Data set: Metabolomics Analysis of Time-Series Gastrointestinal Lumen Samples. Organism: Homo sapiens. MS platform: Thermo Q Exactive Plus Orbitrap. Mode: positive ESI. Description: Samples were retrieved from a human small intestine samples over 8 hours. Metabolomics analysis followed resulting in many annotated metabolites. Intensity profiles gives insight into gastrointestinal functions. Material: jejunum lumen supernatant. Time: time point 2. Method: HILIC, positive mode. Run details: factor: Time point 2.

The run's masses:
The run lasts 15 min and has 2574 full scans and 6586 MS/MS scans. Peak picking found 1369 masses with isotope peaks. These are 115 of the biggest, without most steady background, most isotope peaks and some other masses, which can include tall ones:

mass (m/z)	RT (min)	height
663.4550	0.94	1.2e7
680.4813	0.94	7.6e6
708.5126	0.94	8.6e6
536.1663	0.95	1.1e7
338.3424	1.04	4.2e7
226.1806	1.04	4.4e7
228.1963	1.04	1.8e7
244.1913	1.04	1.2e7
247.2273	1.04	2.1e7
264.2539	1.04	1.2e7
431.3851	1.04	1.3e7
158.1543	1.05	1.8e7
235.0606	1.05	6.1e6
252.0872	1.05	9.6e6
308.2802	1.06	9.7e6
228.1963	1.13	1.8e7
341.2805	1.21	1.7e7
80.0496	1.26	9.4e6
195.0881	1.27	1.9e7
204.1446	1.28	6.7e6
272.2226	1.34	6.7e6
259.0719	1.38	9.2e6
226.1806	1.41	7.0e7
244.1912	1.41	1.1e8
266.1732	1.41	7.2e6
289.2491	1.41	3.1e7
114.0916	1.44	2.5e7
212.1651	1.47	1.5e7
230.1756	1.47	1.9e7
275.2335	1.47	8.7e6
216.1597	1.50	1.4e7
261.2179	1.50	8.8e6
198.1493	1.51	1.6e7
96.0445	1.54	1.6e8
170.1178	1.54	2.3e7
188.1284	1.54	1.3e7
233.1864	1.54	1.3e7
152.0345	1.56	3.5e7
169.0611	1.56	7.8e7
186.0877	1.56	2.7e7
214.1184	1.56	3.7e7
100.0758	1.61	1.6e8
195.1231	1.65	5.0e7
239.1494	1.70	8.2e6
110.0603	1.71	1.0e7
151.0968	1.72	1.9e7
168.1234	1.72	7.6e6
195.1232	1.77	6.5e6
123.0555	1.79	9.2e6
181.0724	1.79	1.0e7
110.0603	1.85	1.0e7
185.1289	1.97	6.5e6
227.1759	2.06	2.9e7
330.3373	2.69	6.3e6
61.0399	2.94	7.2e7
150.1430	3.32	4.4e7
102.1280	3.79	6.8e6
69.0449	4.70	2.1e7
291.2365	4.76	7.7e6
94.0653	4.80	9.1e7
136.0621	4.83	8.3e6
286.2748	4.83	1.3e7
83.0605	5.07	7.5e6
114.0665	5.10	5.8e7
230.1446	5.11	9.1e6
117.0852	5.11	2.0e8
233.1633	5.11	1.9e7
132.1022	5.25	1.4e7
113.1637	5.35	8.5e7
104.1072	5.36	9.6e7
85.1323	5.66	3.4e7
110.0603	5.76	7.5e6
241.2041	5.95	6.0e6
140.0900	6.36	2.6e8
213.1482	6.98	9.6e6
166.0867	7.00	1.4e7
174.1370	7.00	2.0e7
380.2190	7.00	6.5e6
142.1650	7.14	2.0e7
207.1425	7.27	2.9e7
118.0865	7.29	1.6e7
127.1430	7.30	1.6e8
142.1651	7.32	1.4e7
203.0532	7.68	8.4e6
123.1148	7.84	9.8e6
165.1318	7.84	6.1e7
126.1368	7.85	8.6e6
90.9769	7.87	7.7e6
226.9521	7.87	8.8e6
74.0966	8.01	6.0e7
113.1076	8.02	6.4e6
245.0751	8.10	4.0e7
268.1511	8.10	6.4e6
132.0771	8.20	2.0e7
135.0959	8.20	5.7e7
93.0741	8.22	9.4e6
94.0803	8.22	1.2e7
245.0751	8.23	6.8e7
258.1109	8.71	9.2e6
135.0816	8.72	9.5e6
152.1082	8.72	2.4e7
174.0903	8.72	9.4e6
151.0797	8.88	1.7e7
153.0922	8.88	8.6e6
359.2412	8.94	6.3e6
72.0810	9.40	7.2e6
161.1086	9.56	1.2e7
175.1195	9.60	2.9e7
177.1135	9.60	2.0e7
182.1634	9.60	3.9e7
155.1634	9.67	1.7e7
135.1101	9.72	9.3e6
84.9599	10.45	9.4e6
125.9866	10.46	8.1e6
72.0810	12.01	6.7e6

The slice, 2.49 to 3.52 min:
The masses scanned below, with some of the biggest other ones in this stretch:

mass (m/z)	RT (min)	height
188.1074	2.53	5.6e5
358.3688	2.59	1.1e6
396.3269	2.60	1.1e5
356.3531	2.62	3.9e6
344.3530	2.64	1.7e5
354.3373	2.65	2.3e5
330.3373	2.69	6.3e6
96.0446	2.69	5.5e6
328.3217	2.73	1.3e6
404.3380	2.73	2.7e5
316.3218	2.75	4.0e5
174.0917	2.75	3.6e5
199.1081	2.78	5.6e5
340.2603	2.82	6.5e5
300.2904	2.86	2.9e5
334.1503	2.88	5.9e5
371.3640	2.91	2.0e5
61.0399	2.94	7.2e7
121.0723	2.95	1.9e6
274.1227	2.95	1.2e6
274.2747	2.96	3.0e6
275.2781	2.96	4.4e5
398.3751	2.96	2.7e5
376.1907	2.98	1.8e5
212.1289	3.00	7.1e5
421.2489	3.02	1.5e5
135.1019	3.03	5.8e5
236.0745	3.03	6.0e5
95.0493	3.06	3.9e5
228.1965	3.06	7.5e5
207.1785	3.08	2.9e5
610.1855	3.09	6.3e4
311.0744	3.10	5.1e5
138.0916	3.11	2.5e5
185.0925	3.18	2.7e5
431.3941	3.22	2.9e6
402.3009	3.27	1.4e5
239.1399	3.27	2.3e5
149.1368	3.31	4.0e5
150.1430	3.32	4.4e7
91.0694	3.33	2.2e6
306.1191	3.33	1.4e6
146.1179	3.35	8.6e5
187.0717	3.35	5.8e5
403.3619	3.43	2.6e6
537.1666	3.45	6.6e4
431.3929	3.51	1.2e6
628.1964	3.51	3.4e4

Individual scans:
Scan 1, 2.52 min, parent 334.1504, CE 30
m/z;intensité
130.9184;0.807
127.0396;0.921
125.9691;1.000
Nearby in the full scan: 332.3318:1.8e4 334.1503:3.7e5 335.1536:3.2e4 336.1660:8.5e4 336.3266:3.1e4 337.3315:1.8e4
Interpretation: Best ion formula, uncertain: C14H24NO8+. A better scan would help confirm this. Much of the strong signal is not assigned to this ion.

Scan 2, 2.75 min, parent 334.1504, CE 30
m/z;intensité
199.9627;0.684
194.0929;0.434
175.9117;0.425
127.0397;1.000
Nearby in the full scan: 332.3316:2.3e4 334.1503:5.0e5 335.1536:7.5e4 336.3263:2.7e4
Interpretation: Best ion formula, uncertain: C14H24NO8+.

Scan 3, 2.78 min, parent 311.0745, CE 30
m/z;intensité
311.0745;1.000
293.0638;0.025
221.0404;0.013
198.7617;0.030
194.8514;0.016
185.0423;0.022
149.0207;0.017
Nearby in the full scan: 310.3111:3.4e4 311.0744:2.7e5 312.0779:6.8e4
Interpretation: C12H16NaO8+; most likely C12H16O8 as [M+Na]+. No structure assigned. Confidence 0.95.
Peak assignments: m/z 149.0207 C6H6NaO3+; m/z 185.0423 C6H10NaO5+; m/z 293.0638 C12H14NaO7+ loss of H2O; m/z 311.0745 C12H16NaO8+ (precursor)

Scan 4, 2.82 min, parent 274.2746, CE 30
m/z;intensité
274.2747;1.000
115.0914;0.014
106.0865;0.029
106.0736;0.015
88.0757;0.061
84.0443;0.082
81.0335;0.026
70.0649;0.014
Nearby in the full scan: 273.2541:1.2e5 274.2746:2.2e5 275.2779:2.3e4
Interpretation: The ion is C16H36NO2+.

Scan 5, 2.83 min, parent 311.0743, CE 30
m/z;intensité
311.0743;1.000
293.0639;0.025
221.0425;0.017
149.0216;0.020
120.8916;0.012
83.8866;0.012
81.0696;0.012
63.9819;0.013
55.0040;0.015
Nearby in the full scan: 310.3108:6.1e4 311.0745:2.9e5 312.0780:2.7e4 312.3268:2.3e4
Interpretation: Best ion formula, uncertain: C12H16NaO8+. Confidence 0.85.
Peak assignments: m/z 81.0696 C6H9+; m/z 149.0216 C6H6NaO3+; m/z 221.0425 C9H10NaO5+ loss of C3H6O3; m/z 293.0639 C12H14NaO7+ loss of H2O; m/z 311.0743 C12H16NaO8+ (precursor)

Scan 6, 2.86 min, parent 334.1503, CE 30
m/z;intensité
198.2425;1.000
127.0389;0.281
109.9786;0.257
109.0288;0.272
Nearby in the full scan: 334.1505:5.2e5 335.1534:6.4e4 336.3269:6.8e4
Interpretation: Best ion formula, uncertain: C14H24NO8+. A better scan would help confirm this. Much of the strong signal is not assigned to this ion.

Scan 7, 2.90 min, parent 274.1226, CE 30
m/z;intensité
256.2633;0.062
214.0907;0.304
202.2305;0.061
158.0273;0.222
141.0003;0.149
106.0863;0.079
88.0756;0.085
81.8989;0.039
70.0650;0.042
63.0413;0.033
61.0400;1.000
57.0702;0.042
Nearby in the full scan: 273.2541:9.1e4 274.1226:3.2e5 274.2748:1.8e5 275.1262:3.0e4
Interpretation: Formula candidates: C11H20N3O3S+, score 0.88. The first would be C11H19N3O3S as [M+H]+. If C11H20N3O3S+: peaks explained: 214.0907 C10H16NO2S+, 158.0273 C6H8NO2S+, 141.0003 C6H5O2S+, 106.0863 C4H12NO2+, 88.0756 C4H10NO+, 70.0650 C4H8N+, 57.0702 C4H9+.

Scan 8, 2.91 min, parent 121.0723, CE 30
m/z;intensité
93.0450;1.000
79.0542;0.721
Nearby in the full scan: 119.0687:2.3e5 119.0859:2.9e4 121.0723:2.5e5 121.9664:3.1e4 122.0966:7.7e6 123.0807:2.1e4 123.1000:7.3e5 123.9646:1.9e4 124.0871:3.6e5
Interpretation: The ion is C2H9N4O2+. A better scan would help confirm this.

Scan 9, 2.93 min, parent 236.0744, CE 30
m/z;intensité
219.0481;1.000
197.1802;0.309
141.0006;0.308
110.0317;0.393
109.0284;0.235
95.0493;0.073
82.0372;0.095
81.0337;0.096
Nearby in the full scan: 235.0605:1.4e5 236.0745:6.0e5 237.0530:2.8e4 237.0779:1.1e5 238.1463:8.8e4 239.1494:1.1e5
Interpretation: Best ion formula, uncertain: C12H14NO2S+. Confidence 0.85.
Peak assignments: m/z 81.0337 C5H5O+; m/z 95.0493 C6H7O+; m/z 109.0284 C6H5O2+; m/z 141.0006 C6H5O2S+ loss of C6H9N; m/z 219.0481 C12H11O2S+ loss of NH3

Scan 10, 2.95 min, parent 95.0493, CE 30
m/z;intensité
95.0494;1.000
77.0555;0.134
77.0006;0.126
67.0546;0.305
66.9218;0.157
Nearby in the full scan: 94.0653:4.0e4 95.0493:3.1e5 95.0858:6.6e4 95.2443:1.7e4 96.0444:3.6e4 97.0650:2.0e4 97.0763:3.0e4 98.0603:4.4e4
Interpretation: Best ion formula, uncertain: C6H7O+.

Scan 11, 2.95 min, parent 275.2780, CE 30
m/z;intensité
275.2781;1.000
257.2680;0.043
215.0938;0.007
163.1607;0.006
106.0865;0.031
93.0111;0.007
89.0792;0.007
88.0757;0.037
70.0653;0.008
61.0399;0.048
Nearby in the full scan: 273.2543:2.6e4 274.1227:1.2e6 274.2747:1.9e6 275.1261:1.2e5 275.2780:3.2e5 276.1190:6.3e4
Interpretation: Best ion formula, uncertain: C16H36NO2+. What was isolated is the M+1 isotope of that ion.

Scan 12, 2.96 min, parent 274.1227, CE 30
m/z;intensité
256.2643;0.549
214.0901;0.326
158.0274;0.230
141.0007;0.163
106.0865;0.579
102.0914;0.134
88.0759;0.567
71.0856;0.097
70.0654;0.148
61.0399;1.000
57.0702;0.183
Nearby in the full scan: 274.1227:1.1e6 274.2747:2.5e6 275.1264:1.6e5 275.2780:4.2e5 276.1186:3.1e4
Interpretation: Formula candidates: C11H20N3O3S+, score 0.90. The first would be C11H19N3O3S as [M+H]+. If C11H20N3O3S+: peaks explained: 214.0901 C10H16NO2S+, 158.0274 C6H8NO2S+, 141.0007 C6H5O2S+, 106.0865 C4H12NO2+, 102.0914 C5H12NO+, 88.0759 C4H10NO+, 71.0856 C5H11+, 70.0654 C4H8N+, 57.0702 C4H9+. The spectrum may be mixed.

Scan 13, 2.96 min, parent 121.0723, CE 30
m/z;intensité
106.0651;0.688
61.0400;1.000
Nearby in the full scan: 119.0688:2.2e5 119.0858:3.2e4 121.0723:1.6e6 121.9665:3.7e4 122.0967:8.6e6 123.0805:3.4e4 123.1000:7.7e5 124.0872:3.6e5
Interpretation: Best ion formula, uncertain: C2H9N4O2+. Confidence 0.78.

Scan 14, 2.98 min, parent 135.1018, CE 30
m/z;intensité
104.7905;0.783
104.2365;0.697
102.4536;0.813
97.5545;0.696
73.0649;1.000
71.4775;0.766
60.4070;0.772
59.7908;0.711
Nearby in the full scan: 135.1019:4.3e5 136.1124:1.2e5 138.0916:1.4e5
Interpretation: The ion is C6H15O3+. A better scan would help confirm this. Much of the strong signal is not assigned to this ion.

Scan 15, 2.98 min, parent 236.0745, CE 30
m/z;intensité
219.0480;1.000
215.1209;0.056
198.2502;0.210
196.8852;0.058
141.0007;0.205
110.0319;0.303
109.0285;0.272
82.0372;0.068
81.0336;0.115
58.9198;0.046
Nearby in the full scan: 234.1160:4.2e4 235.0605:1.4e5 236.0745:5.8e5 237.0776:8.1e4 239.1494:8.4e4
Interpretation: [M+NH4]+ of C12H10O2S, probably Diphenylsulfone, O=S(=O)(c1ccccc1)c1ccccc1. Confidence 0.71.
Peak assignments: m/z 81.0336 C5H5O+; m/z 109.0285 C6H5O2+; m/z 141.0007 C6H5O2S+ from *S(=O)(=O)c1ccccc1; m/z 219.0480 C12H11O2S+ loss of NH3
Structure candidates for C12H10O2S [M+NH4]+, most likely first: Diphenylsulfone, O=S(=O)(c1ccccc1)c1ccccc1 0.71; none of these 0.29

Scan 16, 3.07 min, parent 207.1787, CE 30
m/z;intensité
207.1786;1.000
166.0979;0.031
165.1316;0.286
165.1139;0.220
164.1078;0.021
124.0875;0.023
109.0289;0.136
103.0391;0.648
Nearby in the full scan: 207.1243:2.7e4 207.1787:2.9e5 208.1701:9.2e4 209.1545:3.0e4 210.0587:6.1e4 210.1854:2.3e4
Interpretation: Precursor loses C3H6 to 165.1316.

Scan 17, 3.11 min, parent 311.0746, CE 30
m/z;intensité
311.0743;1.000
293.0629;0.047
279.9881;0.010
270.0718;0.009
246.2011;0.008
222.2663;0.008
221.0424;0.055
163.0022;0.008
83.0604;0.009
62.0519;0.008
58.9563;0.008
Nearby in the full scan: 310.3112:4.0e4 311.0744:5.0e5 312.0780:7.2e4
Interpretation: Best ion formula, uncertain: C12H16NaO8+. Confidence 0.73.
Peak assignments: m/z 221.0424 C9H10NaO5+ loss of C3H6O3; m/z 293.0629 C12H14NaO7+ loss of H2O; m/z 311.0743 C12H16NaO8+ (precursor)

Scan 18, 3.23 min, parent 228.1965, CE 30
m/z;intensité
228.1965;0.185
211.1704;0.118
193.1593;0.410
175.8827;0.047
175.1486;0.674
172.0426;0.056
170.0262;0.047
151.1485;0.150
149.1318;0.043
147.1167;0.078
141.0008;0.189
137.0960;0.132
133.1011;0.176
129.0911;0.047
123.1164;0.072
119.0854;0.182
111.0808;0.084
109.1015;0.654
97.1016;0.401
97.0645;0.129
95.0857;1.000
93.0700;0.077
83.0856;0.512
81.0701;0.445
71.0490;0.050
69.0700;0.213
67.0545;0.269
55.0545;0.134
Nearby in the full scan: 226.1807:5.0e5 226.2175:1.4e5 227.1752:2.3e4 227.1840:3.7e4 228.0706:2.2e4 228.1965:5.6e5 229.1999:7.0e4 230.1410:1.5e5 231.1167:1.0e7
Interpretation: The ion is C13H26NO2+. Confidence 1.00. Class: Fatty Acyls.
Peak assignments: m/z 55.0545 C4H7+; m/z 67.0545 C5H7+; m/z 69.0700 C5H9+; m/z 71.0490 C4H7O+; m/z 81.0701 C6H9+; m/z 83.0856 C6H11+; m/z 93.0700 C7H9+; m/z 95.0857 C7H11+; m/z 97.0645 C6H9O+; m/z 97.1016 C7H13+; m/z 109.1015 C8H13+; m/z 111.0808 C7H11O+; m/z 119.0854 C9H11+; m/z 123.1164 C9H15+; m/z 129.0911 C7H13O2+ loss of C6H13N; m/z 133.1011 C10H13+; m/z 147.1167 C11H15+; m/z 151.1485 C11H19+ loss of C2H7NO2; m/z 175.1486 C13H19+ loss of 2 H2O + NH3; m/z 193.1593 C13H21O+ loss of H2O + NH3; m/z 211.1704 C13H23O2+ loss of NH3; m/z 228.1965 C13H26NO2+ (precursor)

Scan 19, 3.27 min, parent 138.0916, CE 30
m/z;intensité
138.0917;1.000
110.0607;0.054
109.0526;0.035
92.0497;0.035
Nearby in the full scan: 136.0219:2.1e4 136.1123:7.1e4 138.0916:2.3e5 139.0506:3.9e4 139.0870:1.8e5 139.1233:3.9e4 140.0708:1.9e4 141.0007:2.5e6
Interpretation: C8H12NO+; most likely C8H11NO as [M+H]+. No structure assigned. Confidence 0.96.
Peak assignments: m/z 92.0497 C6H6N+ loss of C2H6O; m/z 109.0526 C6H7NO+•; m/z 110.0607 C6H8NO+ loss of C2H4; m/z 138.0917 C8H12NO+ (precursor)
Structure candidates for C8H11NO [M+H]+, most likely first: p-phenetidine, CCOc1ccc(N)cc1 0.17; o-phenetidine, CCOc1ccccc1N 0.07; none of these 0.76

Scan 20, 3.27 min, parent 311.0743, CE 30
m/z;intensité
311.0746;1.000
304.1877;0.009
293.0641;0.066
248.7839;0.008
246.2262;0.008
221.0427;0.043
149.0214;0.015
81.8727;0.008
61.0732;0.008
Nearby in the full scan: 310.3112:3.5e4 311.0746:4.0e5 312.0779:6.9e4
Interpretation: C12H16NaO8+; most likely C12H16O8 as [M+Na]+. No structure assigned. Confidence 0.96.
Peak assignments: m/z 149.0214 C6H6NaO3+; m/z 221.0427 C9H10NaO5+ loss of C3H6O3; m/z 293.0641 C12H14NaO7+ loss of H2O; m/z 311.0746 C12H16NaO8+ (precursor)

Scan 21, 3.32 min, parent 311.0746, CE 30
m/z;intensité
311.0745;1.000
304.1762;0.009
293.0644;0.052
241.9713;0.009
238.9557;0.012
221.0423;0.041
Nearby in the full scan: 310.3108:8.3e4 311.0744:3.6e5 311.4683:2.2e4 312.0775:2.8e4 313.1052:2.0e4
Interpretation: The ion is C12H16NaO8+. Confidence 0.98.
Peak assignments: m/z 221.0423 C9H10NaO5+ loss of C3H6O3; m/z 293.0644 C12H14NaO7+ loss of H2O; m/z 311.0745 C12H16NaO8+ (precursor)

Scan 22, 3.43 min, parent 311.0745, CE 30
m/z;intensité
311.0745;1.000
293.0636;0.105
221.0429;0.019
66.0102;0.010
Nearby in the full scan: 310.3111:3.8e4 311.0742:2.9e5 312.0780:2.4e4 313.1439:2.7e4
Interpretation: The ion is C12H16NaO8+. Confidence 0.99.
Peak assignments: m/z 221.0429 C9H10NaO5+ loss of C3H6O3; m/z 293.0636 C12H14NaO7+ loss of H2O; m/z 311.0745 C12H16NaO8+ (precursor)

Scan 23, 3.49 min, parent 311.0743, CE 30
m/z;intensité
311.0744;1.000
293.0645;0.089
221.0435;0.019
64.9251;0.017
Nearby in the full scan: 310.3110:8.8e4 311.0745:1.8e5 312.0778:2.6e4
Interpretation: The ion is C12H16NaO8+. Confidence 0.90.
Peak assignments: m/z 221.0435 C9H10NaO5+ loss of C3H6O3; m/z 293.0645 C12H14NaO7+ loss of H2O; m/z 311.0744 C12H16NaO8+ (precursor)

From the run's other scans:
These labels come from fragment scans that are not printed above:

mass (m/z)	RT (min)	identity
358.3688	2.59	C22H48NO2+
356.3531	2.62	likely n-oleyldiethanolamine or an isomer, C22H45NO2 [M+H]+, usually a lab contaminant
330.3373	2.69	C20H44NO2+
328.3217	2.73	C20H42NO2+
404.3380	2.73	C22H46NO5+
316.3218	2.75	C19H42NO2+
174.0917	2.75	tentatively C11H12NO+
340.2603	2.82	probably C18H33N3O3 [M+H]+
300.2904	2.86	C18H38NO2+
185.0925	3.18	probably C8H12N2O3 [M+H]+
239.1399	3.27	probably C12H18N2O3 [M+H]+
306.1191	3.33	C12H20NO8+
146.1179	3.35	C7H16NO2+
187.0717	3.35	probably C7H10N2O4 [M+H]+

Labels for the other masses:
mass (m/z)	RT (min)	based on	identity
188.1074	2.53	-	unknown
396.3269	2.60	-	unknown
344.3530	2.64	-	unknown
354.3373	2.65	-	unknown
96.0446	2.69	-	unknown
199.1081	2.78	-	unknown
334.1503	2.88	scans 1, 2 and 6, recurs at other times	tentatively C14H24NO8+ (the spectrum may be mixed) (perhaps background, or a peak's tail)
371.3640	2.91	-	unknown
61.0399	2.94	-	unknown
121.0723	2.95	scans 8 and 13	probably C2H9N4O2+
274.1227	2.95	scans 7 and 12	unknown
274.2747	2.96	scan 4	probably C16H36NO2+
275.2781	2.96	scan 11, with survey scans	probably an isotope peak of 274.2747
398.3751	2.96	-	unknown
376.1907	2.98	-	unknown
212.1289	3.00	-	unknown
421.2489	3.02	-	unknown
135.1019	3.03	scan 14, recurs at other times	probably C6H15O3+ (the spectrum may be mixed) (perhaps background, or a peak's tail)
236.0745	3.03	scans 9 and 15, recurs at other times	likely Diphenylsulfone, C12H10O2S [M+NH4]+, usually a lab contaminant (perhaps background, or a peak's tail)
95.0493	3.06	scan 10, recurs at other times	tentatively C6H7O+ (perhaps background, or a peak's tail)
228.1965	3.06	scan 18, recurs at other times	C13H26NO2+ (perhaps background, or a peak's tail)
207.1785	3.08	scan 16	unknown
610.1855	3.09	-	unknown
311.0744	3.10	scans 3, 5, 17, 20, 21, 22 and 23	probably C12H16O8 [M+Na]+
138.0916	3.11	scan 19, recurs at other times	probably C8H11NO [M+H]+ (perhaps background, or a peak's tail)
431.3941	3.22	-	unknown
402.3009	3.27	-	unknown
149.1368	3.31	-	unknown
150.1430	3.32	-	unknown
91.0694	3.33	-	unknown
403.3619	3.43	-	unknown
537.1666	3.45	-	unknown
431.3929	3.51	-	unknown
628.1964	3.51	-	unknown